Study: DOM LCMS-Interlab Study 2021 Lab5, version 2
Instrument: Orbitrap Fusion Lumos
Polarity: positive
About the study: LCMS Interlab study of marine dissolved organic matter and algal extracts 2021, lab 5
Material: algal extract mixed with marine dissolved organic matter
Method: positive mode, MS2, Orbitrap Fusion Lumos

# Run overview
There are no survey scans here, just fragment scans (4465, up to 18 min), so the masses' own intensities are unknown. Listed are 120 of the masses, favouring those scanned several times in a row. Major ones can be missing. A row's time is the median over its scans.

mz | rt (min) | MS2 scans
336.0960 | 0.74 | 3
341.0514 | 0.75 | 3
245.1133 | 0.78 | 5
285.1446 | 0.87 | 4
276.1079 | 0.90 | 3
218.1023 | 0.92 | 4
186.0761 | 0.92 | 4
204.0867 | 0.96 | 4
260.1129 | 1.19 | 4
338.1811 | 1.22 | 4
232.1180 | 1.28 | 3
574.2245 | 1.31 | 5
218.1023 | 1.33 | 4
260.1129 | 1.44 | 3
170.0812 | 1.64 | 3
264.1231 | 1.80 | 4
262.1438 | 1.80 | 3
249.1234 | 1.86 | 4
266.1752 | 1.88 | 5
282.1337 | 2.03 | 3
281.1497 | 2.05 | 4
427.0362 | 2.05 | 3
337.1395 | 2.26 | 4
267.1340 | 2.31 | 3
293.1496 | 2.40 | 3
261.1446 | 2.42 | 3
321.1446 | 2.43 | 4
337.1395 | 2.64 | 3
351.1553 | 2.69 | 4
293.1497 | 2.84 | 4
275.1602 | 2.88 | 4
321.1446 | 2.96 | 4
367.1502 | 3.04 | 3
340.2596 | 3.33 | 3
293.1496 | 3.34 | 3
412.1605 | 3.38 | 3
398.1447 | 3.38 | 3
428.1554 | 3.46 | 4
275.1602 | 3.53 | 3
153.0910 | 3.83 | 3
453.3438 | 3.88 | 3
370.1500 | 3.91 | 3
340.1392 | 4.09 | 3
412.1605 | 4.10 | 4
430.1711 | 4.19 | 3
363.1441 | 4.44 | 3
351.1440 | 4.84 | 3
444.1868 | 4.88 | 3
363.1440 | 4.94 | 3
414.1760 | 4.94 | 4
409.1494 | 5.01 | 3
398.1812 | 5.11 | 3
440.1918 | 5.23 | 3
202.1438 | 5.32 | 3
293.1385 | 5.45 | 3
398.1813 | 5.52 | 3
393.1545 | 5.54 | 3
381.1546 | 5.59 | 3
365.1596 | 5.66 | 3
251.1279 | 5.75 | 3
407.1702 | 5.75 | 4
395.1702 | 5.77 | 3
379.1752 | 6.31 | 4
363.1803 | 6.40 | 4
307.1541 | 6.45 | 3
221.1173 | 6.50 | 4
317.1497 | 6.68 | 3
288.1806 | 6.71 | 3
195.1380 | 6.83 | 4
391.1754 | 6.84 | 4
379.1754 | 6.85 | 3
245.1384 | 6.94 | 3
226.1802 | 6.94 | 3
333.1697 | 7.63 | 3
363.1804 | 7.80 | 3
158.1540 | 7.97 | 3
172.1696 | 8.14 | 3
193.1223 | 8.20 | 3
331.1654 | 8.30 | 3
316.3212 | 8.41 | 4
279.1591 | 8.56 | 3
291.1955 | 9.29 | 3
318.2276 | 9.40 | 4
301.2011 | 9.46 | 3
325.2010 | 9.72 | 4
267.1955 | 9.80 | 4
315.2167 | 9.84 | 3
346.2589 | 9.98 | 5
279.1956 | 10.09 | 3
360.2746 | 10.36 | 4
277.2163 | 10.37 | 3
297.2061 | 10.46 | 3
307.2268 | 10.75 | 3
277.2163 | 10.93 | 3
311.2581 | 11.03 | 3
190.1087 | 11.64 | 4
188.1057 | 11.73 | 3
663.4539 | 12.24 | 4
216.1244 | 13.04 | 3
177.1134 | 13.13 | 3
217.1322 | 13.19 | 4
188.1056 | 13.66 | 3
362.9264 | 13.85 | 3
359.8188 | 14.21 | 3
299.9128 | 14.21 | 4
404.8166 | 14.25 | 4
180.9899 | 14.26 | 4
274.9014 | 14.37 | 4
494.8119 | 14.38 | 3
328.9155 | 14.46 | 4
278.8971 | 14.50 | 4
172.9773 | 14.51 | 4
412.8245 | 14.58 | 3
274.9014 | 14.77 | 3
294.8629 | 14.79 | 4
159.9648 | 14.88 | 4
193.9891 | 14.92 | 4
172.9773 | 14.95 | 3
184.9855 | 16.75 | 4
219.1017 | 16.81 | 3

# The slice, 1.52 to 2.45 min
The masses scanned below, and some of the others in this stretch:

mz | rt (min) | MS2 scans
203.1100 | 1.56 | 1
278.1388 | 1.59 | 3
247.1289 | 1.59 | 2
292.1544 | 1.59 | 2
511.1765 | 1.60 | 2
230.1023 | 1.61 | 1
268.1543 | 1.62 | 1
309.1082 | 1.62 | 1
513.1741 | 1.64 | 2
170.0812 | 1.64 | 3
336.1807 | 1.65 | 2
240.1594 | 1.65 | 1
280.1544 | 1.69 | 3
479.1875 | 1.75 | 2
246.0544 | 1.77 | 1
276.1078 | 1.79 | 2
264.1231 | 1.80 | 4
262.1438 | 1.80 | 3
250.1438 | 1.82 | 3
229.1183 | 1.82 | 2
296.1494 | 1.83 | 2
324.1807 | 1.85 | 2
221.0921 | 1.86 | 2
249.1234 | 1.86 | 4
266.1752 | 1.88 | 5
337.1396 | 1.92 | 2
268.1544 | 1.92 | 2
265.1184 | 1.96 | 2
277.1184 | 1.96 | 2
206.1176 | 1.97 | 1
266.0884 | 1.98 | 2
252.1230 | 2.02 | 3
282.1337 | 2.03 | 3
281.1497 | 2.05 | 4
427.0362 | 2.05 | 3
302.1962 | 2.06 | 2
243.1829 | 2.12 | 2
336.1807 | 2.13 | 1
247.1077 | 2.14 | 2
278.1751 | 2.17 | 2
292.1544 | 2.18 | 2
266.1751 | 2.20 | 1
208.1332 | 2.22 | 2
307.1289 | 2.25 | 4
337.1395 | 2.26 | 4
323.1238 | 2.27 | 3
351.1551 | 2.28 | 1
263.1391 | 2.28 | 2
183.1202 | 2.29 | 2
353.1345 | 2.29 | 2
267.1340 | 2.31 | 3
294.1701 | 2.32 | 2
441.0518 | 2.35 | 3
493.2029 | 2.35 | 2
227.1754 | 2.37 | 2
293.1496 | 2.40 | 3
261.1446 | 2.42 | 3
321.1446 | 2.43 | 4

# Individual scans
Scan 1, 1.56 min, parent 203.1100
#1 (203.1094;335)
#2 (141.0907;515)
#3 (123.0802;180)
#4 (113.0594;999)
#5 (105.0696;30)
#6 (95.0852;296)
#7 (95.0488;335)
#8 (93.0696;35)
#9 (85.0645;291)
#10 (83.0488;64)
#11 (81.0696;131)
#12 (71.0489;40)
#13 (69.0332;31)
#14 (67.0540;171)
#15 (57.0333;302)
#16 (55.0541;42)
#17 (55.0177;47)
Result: The ion is C10H19O2S+.
Annotated peaks: 55.0177: C3H3O+ | 55.0541: C4H7+ | 57.0333: C3H5O+ | 67.0540: C5H7+ | 71.0489: C4H7O+ | 81.0696: C6H9+ | 83.0488: C5H7O+ | 85.0645: C5H9O+ | 95.0488: C6H7O+ | 95.0852: C7H11+ | 113.0594: C6H9O2+ (loss of C4H10S) | 123.0802: C8H11O+ | 141.0907: C8H13O2+ (loss of C2H6S) | 203.1094: C10H19O2S+ (precursor)

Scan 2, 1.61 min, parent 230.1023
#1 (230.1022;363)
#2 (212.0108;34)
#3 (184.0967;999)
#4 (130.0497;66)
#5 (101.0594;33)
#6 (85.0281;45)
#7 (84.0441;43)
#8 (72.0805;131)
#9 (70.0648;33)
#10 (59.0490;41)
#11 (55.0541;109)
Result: The ion is C10H16NO5+. Likely class: Carboxylic acids and derivatives.
Annotated peaks: 55.0541: C4H7+ | 59.0490: C3H7O+ | 72.0805: C4H10N+ | 84.0441: C4H6NO+ | 85.0281: C4H5O2+ | 130.0497: C5H8NO3+ | 184.0967: C9H14NO3+ (loss of CH2O2) | 230.1022: C10H16NO5+ (precursor)

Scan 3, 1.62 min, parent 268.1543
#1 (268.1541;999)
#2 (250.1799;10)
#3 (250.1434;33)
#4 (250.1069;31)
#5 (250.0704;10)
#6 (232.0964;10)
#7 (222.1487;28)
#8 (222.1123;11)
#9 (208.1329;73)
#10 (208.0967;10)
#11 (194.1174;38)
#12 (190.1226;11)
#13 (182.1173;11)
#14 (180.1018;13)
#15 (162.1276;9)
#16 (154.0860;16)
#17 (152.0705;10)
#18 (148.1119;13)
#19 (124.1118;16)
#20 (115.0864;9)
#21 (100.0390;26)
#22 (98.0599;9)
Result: The ion is C14H22NO4+.
Annotated peaks: 98.0599: C5H8NO+ | 100.0390: C4H6NO2+ | 124.1118: C8H14N+ | 148.1119: C10H14N+ | 152.0705: C8H10NO2+ | 154.0860: C8H12NO2+ | 162.1276: C11H16N+ | 180.1018: C10H14NO2+ (loss of C4H8O2) | 182.1173: C10H16NO2+ (loss of C4H6O2) | 190.1226: C12H16NO+ (loss of C2H6O3) | 194.1174: C11H16NO2+ (loss of C3H6O2) | 208.0967: C11H14NO3+ (loss of C3H8O) | 208.1329: C12H18NO2+ (loss of C2H4O2) | 222.1123: C12H16NO3+ (loss of C2H6O) | 222.1487: C13H20NO2+ (loss of CH2O2) | 250.1434: C14H20NO3+ (loss of H2O) | 268.1541: C14H22NO4+ (precursor)

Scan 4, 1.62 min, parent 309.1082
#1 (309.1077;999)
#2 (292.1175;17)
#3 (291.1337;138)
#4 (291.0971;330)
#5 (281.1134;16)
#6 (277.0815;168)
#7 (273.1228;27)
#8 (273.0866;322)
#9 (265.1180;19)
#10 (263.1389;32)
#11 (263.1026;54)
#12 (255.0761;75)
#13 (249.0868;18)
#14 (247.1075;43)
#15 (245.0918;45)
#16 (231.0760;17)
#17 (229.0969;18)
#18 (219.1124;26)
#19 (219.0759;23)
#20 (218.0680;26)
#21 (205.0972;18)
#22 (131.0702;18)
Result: Ion C14H17N2O6+, likely [M+H]+ of C14H16N2O6; structure open.
Annotated peaks: 131.0702: C6H11O3+ | 205.0972: C11H13N2O2+ | 219.0759: C11H11N2O3+ (loss of C3H6O3) | 219.1124: C12H15N2O2+ (loss of C2H2O4) | 229.0969: C13H13N2O2+ (loss of CH4O4) | 231.0760: C12H11N2O3+ (loss of C2H6O3) | 245.0918: C13H13N2O3+ (loss of CH2O2 + H2O) | 247.1075: C13H15N2O3+ (loss of CH2O3) | 249.0868: C12H13N2O4+ (loss of C2H4O2) | 255.0761: C14H11N2O3+ (loss of 3 H2O) | 263.1026: C13H15N2O4+ (loss of CH2O2) | 265.1180: C13H17N2O4+ (loss of CO2) | 273.0866: C14H13N2O4+ (loss of 2 H2O) | 277.0815: C13H13N2O5+ (loss of CH4O) | 281.1134: C13H17N2O5+ (loss of CO) | 291.0971: C14H15N2O5+ (loss of H2O) | 309.1077: C14H17N2O6+ (precursor)

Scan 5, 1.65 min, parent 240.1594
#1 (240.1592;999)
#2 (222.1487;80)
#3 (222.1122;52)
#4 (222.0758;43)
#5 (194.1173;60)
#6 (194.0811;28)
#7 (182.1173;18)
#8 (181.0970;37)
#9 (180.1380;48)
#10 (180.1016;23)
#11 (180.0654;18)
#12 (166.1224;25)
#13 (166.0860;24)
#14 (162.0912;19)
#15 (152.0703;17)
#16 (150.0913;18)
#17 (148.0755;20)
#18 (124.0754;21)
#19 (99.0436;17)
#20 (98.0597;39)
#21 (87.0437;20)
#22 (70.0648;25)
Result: Ion C13H22NO3+, likely [M+H]+ of C13H21NO3; structure open.
Annotated peaks: 70.0648: C4H8N+ | 87.0437: C4H7O2+ | 98.0597: C5H8NO+ | 99.0436: C5H7O2+ | 124.0754: C7H10NO+ | 150.0913: C9H12NO+ (loss of C4H10O2) | 152.0703: C8H10NO2+ (loss of C5H12O) | 162.0912: C10H12NO+ | 166.0860: C9H12NO2+ (loss of C4H10O) | 166.1224: C10H16NO+ (loss of C3H6O2) | 180.1016: C10H14NO2+ (loss of C3H8O) | 180.1380: C11H18NO+ (loss of C2H4O2) | 182.1173: C10H16NO2+ (loss of C3H6O) | 194.1173: C11H16NO2+ (loss of C2H6O) | 222.1487: C13H20NO2+ (loss of H2O) | 240.1592: C13H22NO3+ (precursor)

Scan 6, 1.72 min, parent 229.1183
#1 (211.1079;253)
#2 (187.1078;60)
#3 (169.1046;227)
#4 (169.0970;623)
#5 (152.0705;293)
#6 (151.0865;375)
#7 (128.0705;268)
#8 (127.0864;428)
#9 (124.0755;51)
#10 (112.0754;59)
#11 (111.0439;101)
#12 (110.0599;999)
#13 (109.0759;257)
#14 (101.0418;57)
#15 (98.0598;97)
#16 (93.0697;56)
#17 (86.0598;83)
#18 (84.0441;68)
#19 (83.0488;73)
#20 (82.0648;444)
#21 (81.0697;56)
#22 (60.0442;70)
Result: The ion is C10H17N2O4+.
Annotated peaks: 60.0442: C2H6NO+ | 81.0697: C6H9+ | 82.0648: C5H8N+ | 83.0488: C5H7O+ | 84.0441: C4H6NO+ | 86.0598: C4H8NO+ | 93.0697: C7H9+ | 98.0598: C5H8NO+ | 109.0759: C6H9N2+ | 110.0599: C6H8NO+ | 111.0439: C6H7O2+ | 112.0754: C6H10NO+ | 124.0755: C7H10NO+ | 127.0864: C6H11N2O+ | 128.0705: C6H10NO2+ | 151.0865: C8H11N2O+ (loss of C2H6O3) | 152.0705: C8H10NO2+ (loss of C2H7NO2) | 169.0970: C8H13N2O2+ (loss of C2H4O2) | 187.1078: C8H15N2O3+ (loss of C2H2O) | 211.1079: C10H15N2O3+ (loss of H2O)

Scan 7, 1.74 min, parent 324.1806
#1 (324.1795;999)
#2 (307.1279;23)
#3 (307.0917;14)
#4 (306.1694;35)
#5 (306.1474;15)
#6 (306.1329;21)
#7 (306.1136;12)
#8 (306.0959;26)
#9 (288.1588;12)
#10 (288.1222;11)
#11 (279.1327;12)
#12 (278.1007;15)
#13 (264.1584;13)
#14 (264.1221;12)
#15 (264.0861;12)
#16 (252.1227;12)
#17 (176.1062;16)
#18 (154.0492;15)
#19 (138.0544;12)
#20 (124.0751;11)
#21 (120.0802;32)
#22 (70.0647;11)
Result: The ion is C17H26NO5+.
Annotated peaks: 70.0647: C4H8N+ | 120.0802: C8H10N+ | 124.0751: C7H10NO+ | 138.0544: C7H8NO2+ | 154.0492: C7H8NO3+ | 176.1062: C11H14NO+ | 252.1227: C13H18NO4+ (loss of C4H8O) | 264.1221: C14H18NO4+ (loss of C3H8O) | 264.1584: C15H22NO3+ (loss of C2H4O2) | 288.1588: C17H22NO3+ (loss of 2 H2O) | 306.1694: C17H24NO4+ (loss of H2O) | 324.1795: C17H26NO5+ (precursor)

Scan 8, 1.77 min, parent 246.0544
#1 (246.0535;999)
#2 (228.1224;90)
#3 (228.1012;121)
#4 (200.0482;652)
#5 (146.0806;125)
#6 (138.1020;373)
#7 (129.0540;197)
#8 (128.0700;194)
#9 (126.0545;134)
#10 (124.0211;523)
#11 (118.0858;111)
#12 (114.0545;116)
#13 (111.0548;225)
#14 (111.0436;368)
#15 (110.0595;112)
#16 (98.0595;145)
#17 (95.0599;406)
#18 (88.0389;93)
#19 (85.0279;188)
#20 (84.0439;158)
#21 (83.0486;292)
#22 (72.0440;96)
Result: The ion is C8H12N3O4S+.
Annotated peaks: 72.0440: C3H6NO+ | 83.0486: C5H7O+ | 84.0439: C4H6NO+ | 85.0279: C4H5O2+ | 88.0389: C3H6NO2+ | 95.0599: C5H7N2+ | 98.0595: C5H8NO+ | 110.0595: C6H8NO+ | 111.0436: C6H7O2+ | 111.0548: C5H7N2O+ | 114.0545: C5H8NO2+ | 118.0858: C5H12NO2+ | 124.0211: C6H6NS+ | 126.0545: C6H8NO2+ | 128.0700: C6H10NO2+ | 129.0540: C6H9O3+ | 138.1020: C7H12N3+ | 146.0806: C6H12NO3+ (loss of C2N2OS) | 200.0482: C7H10N3O2S+ (loss of CH2O2) | 246.0535: C8H12N3O4S+ (precursor)

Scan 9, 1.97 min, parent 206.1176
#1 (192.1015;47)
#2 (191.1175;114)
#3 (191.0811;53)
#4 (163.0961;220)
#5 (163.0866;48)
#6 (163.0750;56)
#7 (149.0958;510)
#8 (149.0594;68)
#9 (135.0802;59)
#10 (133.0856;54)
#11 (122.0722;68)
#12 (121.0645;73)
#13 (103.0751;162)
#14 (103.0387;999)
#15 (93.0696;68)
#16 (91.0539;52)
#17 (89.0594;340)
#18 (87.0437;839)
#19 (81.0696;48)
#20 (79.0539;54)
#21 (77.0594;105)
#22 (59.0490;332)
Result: The ion is C12H16NO2+.
Annotated peaks: 59.0490: C3H7O+ | 77.0594: C3H9O2+ | 79.0539: C6H7+ | 81.0696: C6H9+ | 87.0437: C4H7O2+ | 91.0539: C7H7+ | 93.0696: C7H9+ | 103.0751: C5H11O2+ | 121.0645: C8H9O+ (loss of C4H7NO) | 135.0802: C9H11O+ (loss of C3H5NO) | 149.0594: C9H9O2+ (loss of C3H7N) | 149.0958: C10H13O+ (loss of C2H3NO) | 163.0750: C10H11O2+ (loss of C2H5N) | 192.1015: C11H14NO2+ (loss of CH2)

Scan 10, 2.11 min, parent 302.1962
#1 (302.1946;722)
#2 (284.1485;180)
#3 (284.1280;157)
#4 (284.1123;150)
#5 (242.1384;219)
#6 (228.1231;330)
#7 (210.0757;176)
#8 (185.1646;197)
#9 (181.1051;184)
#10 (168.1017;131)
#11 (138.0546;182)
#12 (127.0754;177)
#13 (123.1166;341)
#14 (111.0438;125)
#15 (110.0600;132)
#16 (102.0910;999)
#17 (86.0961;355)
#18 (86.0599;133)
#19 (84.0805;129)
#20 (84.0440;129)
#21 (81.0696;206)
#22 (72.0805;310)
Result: Ion C15H28NO5+, likely [M+H]+ of C15H27NO5; structure open.
Annotated peaks: 72.0805: C4H10N+ | 81.0696: C6H9+ | 84.0440: C4H6NO+ | 84.0805: C5H10N+ | 86.0599: C4H8NO+ | 86.0961: C5H12N+ | 102.0910: C5H12NO+ | 110.0600: C6H8NO+ | 111.0438: C6H7O2+ | 123.1166: C9H15+ | 127.0754: C7H11O2+ | 138.0546: C7H8NO2+ | 168.1017: C9H14NO2+ | 228.1231: C11H18NO4+ (loss of C4H10O) | 242.1384: C12H20NO4+ (loss of C3H8O) | 302.1946: C15H28NO5+ (precursor)

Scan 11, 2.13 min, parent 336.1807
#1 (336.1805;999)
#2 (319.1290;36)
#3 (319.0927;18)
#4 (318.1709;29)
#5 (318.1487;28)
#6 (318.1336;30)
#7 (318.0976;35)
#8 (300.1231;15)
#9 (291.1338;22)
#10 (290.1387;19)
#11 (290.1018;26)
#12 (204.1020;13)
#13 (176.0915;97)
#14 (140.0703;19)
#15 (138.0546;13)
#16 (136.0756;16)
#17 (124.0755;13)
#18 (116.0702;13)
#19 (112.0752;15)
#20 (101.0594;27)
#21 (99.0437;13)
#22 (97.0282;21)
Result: Ion C18H26NO5+, likely [M+H]+ of C18H25NO5; structure open. A better scan would help confirm this.
Annotated peaks: 97.0282: C5H5O2+ | 99.0437: C5H7O2+ | 101.0594: C5H9O2+ | 112.0752: C6H10NO+ | 116.0702: C5H10NO2+ | 124.0755: C7H10NO+ | 136.0756: C8H10NO+ | 138.0546: C7H8NO2+ | 140.0703: C7H10NO2+ | 176.0915: C7H14NO4+ | 204.1020: C12H14NO2+ | 290.1387: C16H20NO4+ (loss of C2H6O) | 336.1805: C18H26NO5+ (precursor)

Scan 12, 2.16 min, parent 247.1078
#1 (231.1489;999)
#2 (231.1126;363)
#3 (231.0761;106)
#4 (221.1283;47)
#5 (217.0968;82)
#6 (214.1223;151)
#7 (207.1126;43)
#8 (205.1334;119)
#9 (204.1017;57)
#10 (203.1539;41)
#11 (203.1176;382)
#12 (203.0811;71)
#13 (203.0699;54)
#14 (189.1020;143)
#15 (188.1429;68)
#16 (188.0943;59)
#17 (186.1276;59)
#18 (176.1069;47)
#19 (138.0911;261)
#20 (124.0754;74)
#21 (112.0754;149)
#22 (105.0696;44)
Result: The ion is C13H15N2O3+. A better scan would help confirm this.

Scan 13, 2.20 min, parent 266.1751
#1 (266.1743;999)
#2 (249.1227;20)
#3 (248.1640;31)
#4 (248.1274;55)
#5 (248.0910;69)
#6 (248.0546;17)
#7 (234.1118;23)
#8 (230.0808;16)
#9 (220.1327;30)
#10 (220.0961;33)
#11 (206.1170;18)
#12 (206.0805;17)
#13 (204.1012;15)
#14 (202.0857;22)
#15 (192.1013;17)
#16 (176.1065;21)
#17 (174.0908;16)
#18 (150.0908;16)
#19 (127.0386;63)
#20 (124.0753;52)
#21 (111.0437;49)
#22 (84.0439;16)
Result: Best ion formula, uncertain: C15H24NO3+.
Annotated peaks: 84.0439: C4H6NO+ | 111.0437: C6H7O2+ | 124.0753: C7H10NO+ | 127.0386: C6H7O3+ | 150.0908: C9H12NO+ | 176.1065: C11H14NO+ (loss of C4H10O2) | 192.1013: C11H14NO2+ (loss of C4H10O) | 204.1012: C12H14NO2+ | 206.1170: C12H16NO2+ (loss of C3H8O) | 220.1327: C13H18NO2+ (loss of C2H6O) | 248.1640: C15H22NO2+ (loss of H2O) | 266.1743: C15H24NO3+ (precursor)

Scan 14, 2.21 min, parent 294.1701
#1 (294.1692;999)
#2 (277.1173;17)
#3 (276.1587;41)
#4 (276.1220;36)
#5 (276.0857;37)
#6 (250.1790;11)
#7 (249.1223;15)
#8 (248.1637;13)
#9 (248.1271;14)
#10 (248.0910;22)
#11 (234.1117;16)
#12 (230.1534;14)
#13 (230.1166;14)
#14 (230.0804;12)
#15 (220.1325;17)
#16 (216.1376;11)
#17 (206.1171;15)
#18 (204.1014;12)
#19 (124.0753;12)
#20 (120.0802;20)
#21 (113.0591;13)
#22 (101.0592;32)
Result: Best ion formula, uncertain: C16H24NO4+.
Annotated peaks: 101.0592: C5H9O2+ | 113.0591: C6H9O2+ | 120.0802: C8H10N+ | 124.0753: C7H10NO+ | 204.1014: C12H14NO2+ (loss of C4H10O2) | 206.1171: C12H16NO2+ (loss of C4H8O2) | 216.1376: C14H18NO+ (loss of C2H6O3) | 220.1325: C13H18NO2+ (loss of C3H6O2) | 230.1166: C14H16NO2+ | 230.1534: C15H20NO+ (loss of CH2O2 + H2O) | 234.1117: C13H16NO3+ (loss of C3H8O) | 248.1271: C14H18NO3+ (loss of C2H6O) | 248.1637: C15H22NO2+ (loss of CH2O2) | 250.1790: C15H24NO2+ (loss of CO2) | 276.1587: C16H22NO3+ (loss of H2O) | 294.1692: C16H24NO4+ (precursor)

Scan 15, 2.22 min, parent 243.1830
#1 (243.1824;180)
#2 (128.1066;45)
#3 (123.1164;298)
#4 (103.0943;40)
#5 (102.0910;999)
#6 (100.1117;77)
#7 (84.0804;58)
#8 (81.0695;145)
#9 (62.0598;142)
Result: Small ions: 123.1164 C9H15+, 102.0910 C5H12NO+, 100.1117 C6H14N+, 84.0804 C5H10N+, 81.0695 C6H9+, 62.0598 C2H8NO+. No confident formula. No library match.

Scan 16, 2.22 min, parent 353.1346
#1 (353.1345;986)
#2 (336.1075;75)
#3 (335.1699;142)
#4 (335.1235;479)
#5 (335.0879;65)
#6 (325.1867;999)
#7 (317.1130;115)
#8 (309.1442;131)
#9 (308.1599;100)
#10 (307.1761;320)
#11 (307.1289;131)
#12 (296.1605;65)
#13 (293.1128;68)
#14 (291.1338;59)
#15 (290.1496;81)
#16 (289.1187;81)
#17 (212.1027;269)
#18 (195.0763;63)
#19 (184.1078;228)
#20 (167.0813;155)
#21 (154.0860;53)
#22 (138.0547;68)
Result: Best ion formula, uncertain: C16H21N2O7+. A better scan would help confirm this.

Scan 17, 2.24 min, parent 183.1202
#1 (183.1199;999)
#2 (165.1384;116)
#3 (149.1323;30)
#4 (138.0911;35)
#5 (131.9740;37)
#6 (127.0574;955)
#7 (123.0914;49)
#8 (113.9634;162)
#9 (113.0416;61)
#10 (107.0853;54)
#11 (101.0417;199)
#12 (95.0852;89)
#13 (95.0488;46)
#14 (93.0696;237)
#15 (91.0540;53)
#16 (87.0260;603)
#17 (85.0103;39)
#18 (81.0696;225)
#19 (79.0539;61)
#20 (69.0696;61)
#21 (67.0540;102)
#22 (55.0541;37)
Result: Best ion formula, uncertain: C11H19S+.
Annotated peaks: 67.0540: C5H7+ | 69.0696: C5H9+ | 79.0539: C6H7+ | 81.0696: C6H9+ | 85.0103: C4H5S+ (loss of C7H14) | 87.0260: C4H7S+ (loss of C7H12) | 91.0540: C7H7+ | 93.0696: C7H9+ (loss of C4H10S) | 95.0852: C7H11+ (loss of C4H8S) | 101.0417: C5H9S+ (loss of C6H10) | 107.0853: C8H11+ (loss of C3H8S) | 113.0416: C6H9S+ (loss of C5H10) | 127.0574: C7H11S+ (loss of C4H8) | 183.1199: C11H19S+ (precursor)

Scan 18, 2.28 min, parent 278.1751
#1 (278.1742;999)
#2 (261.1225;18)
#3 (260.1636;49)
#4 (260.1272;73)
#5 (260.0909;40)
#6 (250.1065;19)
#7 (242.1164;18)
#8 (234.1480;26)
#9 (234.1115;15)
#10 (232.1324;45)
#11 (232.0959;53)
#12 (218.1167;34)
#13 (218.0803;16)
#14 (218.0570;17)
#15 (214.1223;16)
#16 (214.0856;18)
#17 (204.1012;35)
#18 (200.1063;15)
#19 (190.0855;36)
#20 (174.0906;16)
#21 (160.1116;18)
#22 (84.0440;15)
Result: Best ion formula, uncertain: C16H24NO3+.
Annotated peaks: 84.0440: C4H6NO+ | 160.1116: C11H14N+ | 174.0906: C11H12NO+ | 190.0855: C11H12NO2+ (loss of C5H12O) | 200.1063: C13H14NO+ | 204.1012: C12H14NO2+ (loss of C4H10O) | 214.1223: C14H16NO+ | 218.1167: C13H16NO2+ (loss of C3H8O) | 232.1324: C14H18NO2+ (loss of C2H6O) | 234.1115: C13H16NO3+ (loss of C3H8) | 234.1480: C14H20NO2+ (loss of C2H4O) | 260.1636: C16H22NO2+ (loss of H2O) | 278.1742: C16H24NO3+ (precursor)

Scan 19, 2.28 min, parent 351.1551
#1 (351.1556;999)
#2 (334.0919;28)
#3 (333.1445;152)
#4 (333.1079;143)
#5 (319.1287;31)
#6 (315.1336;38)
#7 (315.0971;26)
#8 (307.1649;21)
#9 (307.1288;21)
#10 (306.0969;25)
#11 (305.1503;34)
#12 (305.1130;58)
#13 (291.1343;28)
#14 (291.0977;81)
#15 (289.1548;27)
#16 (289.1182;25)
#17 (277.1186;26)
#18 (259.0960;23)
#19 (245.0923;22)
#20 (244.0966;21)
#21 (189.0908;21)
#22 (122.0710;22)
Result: Ion C17H23N2O6+, likely [M+H]+ of C17H22N2O6; structure open.
Annotated peaks: 189.0908: C12H13O2+ | 244.0966: C14H14NO3+ | 245.0923: C13H13N2O3+ | 259.0960: C15H15O4+ (loss of C2H8N2O2) | 277.1186: C14H17N2O4+ (loss of C3H6O2) | 289.1182: C15H17N2O4+ (loss of C2H6O2) | 289.1548: C16H21N2O3+ (loss of CH2O3) | 291.0977: C14H15N2O5+ (loss of C3H8O) | 291.1343: C15H19N2O4+ (loss of C2H4O2) | 305.1130: C15H17N2O5+ (loss of C2H6O) | 306.0969: C15H16NO6+ (loss of C2H7N) | 307.1288: C15H19N2O5+ (loss of C2H4O) | 307.1649: C16H23N2O4+ (loss of CO2) | 315.1336: C17H19N2O4+ (loss of 2 H2O) | 319.1287: C16H19N2O5+ (loss of CH4O) | 333.1445: C17H21N2O5+ (loss of H2O) | 351.1556: C17H23N2O6+ (precursor)

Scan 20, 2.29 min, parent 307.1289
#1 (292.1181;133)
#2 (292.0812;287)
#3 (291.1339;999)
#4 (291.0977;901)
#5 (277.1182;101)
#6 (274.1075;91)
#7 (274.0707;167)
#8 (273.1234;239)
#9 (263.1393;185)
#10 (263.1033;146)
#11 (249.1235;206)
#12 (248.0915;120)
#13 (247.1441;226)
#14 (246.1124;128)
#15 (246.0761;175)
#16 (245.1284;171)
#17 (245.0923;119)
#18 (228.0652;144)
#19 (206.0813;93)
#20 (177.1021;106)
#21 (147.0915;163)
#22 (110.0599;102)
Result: Best ion formula, uncertain: C15H19N2O5+. A better scan would help confirm this.
Annotated peaks: 110.0599: C6H8NO+ | 147.0915: C9H11N2+ | 177.1021: C10H13N2O+ | 206.0813: C11H12NO3+ | 228.0652: C13H10NO3+ | 245.0923: C13H13N2O3+ (loss of C2H6O2) | 245.1284: C14H17N2O2+ (loss of CH2O3) | 246.0761: C13H12NO4+ (loss of C2H7NO) | 246.1124: C14H16NO3+ (loss of CH3NO2) | 248.0915: C13H14NO4+ (loss of C2H5NO) | 249.1235: C13H17N2O3+ (loss of C2H2O2) | 263.1393: C14H19N2O3+ (loss of CO2) | 277.1182: C14H17N2O4+ (loss of CH2O) | 291.0977: C14H15N2O5+ (loss of CH4)

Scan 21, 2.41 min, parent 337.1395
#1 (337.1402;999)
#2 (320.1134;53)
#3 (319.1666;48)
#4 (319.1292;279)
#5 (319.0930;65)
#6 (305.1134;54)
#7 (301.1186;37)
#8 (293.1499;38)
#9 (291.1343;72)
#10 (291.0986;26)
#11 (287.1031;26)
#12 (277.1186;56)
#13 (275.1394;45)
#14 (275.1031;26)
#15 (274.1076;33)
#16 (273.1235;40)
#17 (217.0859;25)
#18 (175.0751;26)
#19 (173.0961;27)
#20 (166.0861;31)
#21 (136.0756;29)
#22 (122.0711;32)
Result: Best ion formula, uncertain: C16H21N2O6+.
Annotated peaks: 136.0756: C8H10NO+ | 166.0861: C9H12NO2+ | 173.0961: C12H13O+ | 175.0751: C11H11O2+ | 217.0859: C13H13O3+ | 273.1235: C15H17N2O3+ (loss of CH2O2 + H2O) | 274.1076: C15H16NO4+ (loss of CH5NO2) | 275.1394: C15H19N2O3+ (loss of CH2O3) | 277.1186: C14H17N2O4+ (loss of C2H4O2) | 291.1343: C15H19N2O4+ (loss of CH2O2) | 293.1499: C15H21N2O4+ (loss of CO2) | 301.1186: C16H17N2O4+ (loss of 2 H2O) | 305.1134: C15H17N2O5+ (loss of CH4O) | 319.1292: C16H19N2O5+ (loss of H2O) | 337.1402: C16H21N2O6+ (precursor)

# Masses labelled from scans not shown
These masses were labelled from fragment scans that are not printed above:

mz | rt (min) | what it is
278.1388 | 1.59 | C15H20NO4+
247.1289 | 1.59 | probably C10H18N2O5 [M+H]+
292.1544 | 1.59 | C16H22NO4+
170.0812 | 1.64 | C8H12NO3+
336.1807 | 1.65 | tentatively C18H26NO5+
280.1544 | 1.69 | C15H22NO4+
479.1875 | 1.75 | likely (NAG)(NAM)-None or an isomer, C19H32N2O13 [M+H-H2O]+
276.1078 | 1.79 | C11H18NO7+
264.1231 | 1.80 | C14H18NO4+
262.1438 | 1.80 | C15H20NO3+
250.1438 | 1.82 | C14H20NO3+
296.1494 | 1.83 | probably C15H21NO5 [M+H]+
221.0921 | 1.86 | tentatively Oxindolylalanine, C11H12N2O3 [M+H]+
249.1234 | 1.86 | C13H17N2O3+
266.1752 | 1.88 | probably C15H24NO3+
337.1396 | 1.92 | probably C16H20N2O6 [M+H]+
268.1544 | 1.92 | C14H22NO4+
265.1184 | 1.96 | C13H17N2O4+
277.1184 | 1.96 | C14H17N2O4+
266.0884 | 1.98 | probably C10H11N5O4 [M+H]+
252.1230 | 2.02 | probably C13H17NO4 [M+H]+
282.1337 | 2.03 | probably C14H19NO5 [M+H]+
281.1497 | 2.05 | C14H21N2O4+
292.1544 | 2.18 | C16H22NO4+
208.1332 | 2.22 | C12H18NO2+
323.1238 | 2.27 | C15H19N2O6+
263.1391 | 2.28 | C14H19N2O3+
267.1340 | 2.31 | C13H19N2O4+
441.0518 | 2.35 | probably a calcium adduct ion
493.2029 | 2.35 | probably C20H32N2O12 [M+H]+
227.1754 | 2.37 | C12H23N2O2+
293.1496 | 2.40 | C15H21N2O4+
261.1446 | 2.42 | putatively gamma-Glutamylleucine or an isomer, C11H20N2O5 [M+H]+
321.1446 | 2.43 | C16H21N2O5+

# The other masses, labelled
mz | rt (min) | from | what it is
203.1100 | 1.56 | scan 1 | C10H19O2S+
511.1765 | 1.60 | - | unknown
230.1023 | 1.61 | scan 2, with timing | probably [M+H-NH3]+ of the molecule that gives 247.1289 (C10H18N2O5)
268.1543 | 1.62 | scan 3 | C14H22NO4+
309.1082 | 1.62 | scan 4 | probably C14H16N2O6 [M+H]+
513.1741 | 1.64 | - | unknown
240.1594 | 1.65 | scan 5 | probably C13H21NO3 [M+H]+
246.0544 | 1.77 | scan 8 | C8H12N3O4S+
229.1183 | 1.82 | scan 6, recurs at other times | C10H17N2O4+ (perhaps background, or a peak's tail)
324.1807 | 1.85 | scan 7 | C17H26NO5+
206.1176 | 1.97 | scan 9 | C12H16NO2+
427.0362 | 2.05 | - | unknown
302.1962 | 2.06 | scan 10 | probably C15H27NO5 [M+H]+
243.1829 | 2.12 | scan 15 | unknown
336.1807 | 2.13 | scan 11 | probably C18H25NO5 [M+H]+
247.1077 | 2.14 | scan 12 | probably C13H15N2O3+
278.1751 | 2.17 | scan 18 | tentatively C16H24NO3+
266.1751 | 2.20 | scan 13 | tentatively C15H24NO3+
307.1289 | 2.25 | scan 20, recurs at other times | tentatively C15H19N2O5+ (perhaps background, or a peak's tail)
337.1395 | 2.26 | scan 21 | tentatively C16H21N2O6+
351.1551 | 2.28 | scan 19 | probably C17H22N2O6 [M+H]+
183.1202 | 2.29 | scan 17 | tentatively C11H19S+
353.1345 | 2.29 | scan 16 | tentatively C16H21N2O7+
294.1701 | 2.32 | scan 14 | tentatively C16H24NO4+

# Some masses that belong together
- At 1.59 min, 2 masses probably come from one molecule, C10H18N2O5: 247.1289 [M+H]+ and 230.1023 [M+H-NH3]+.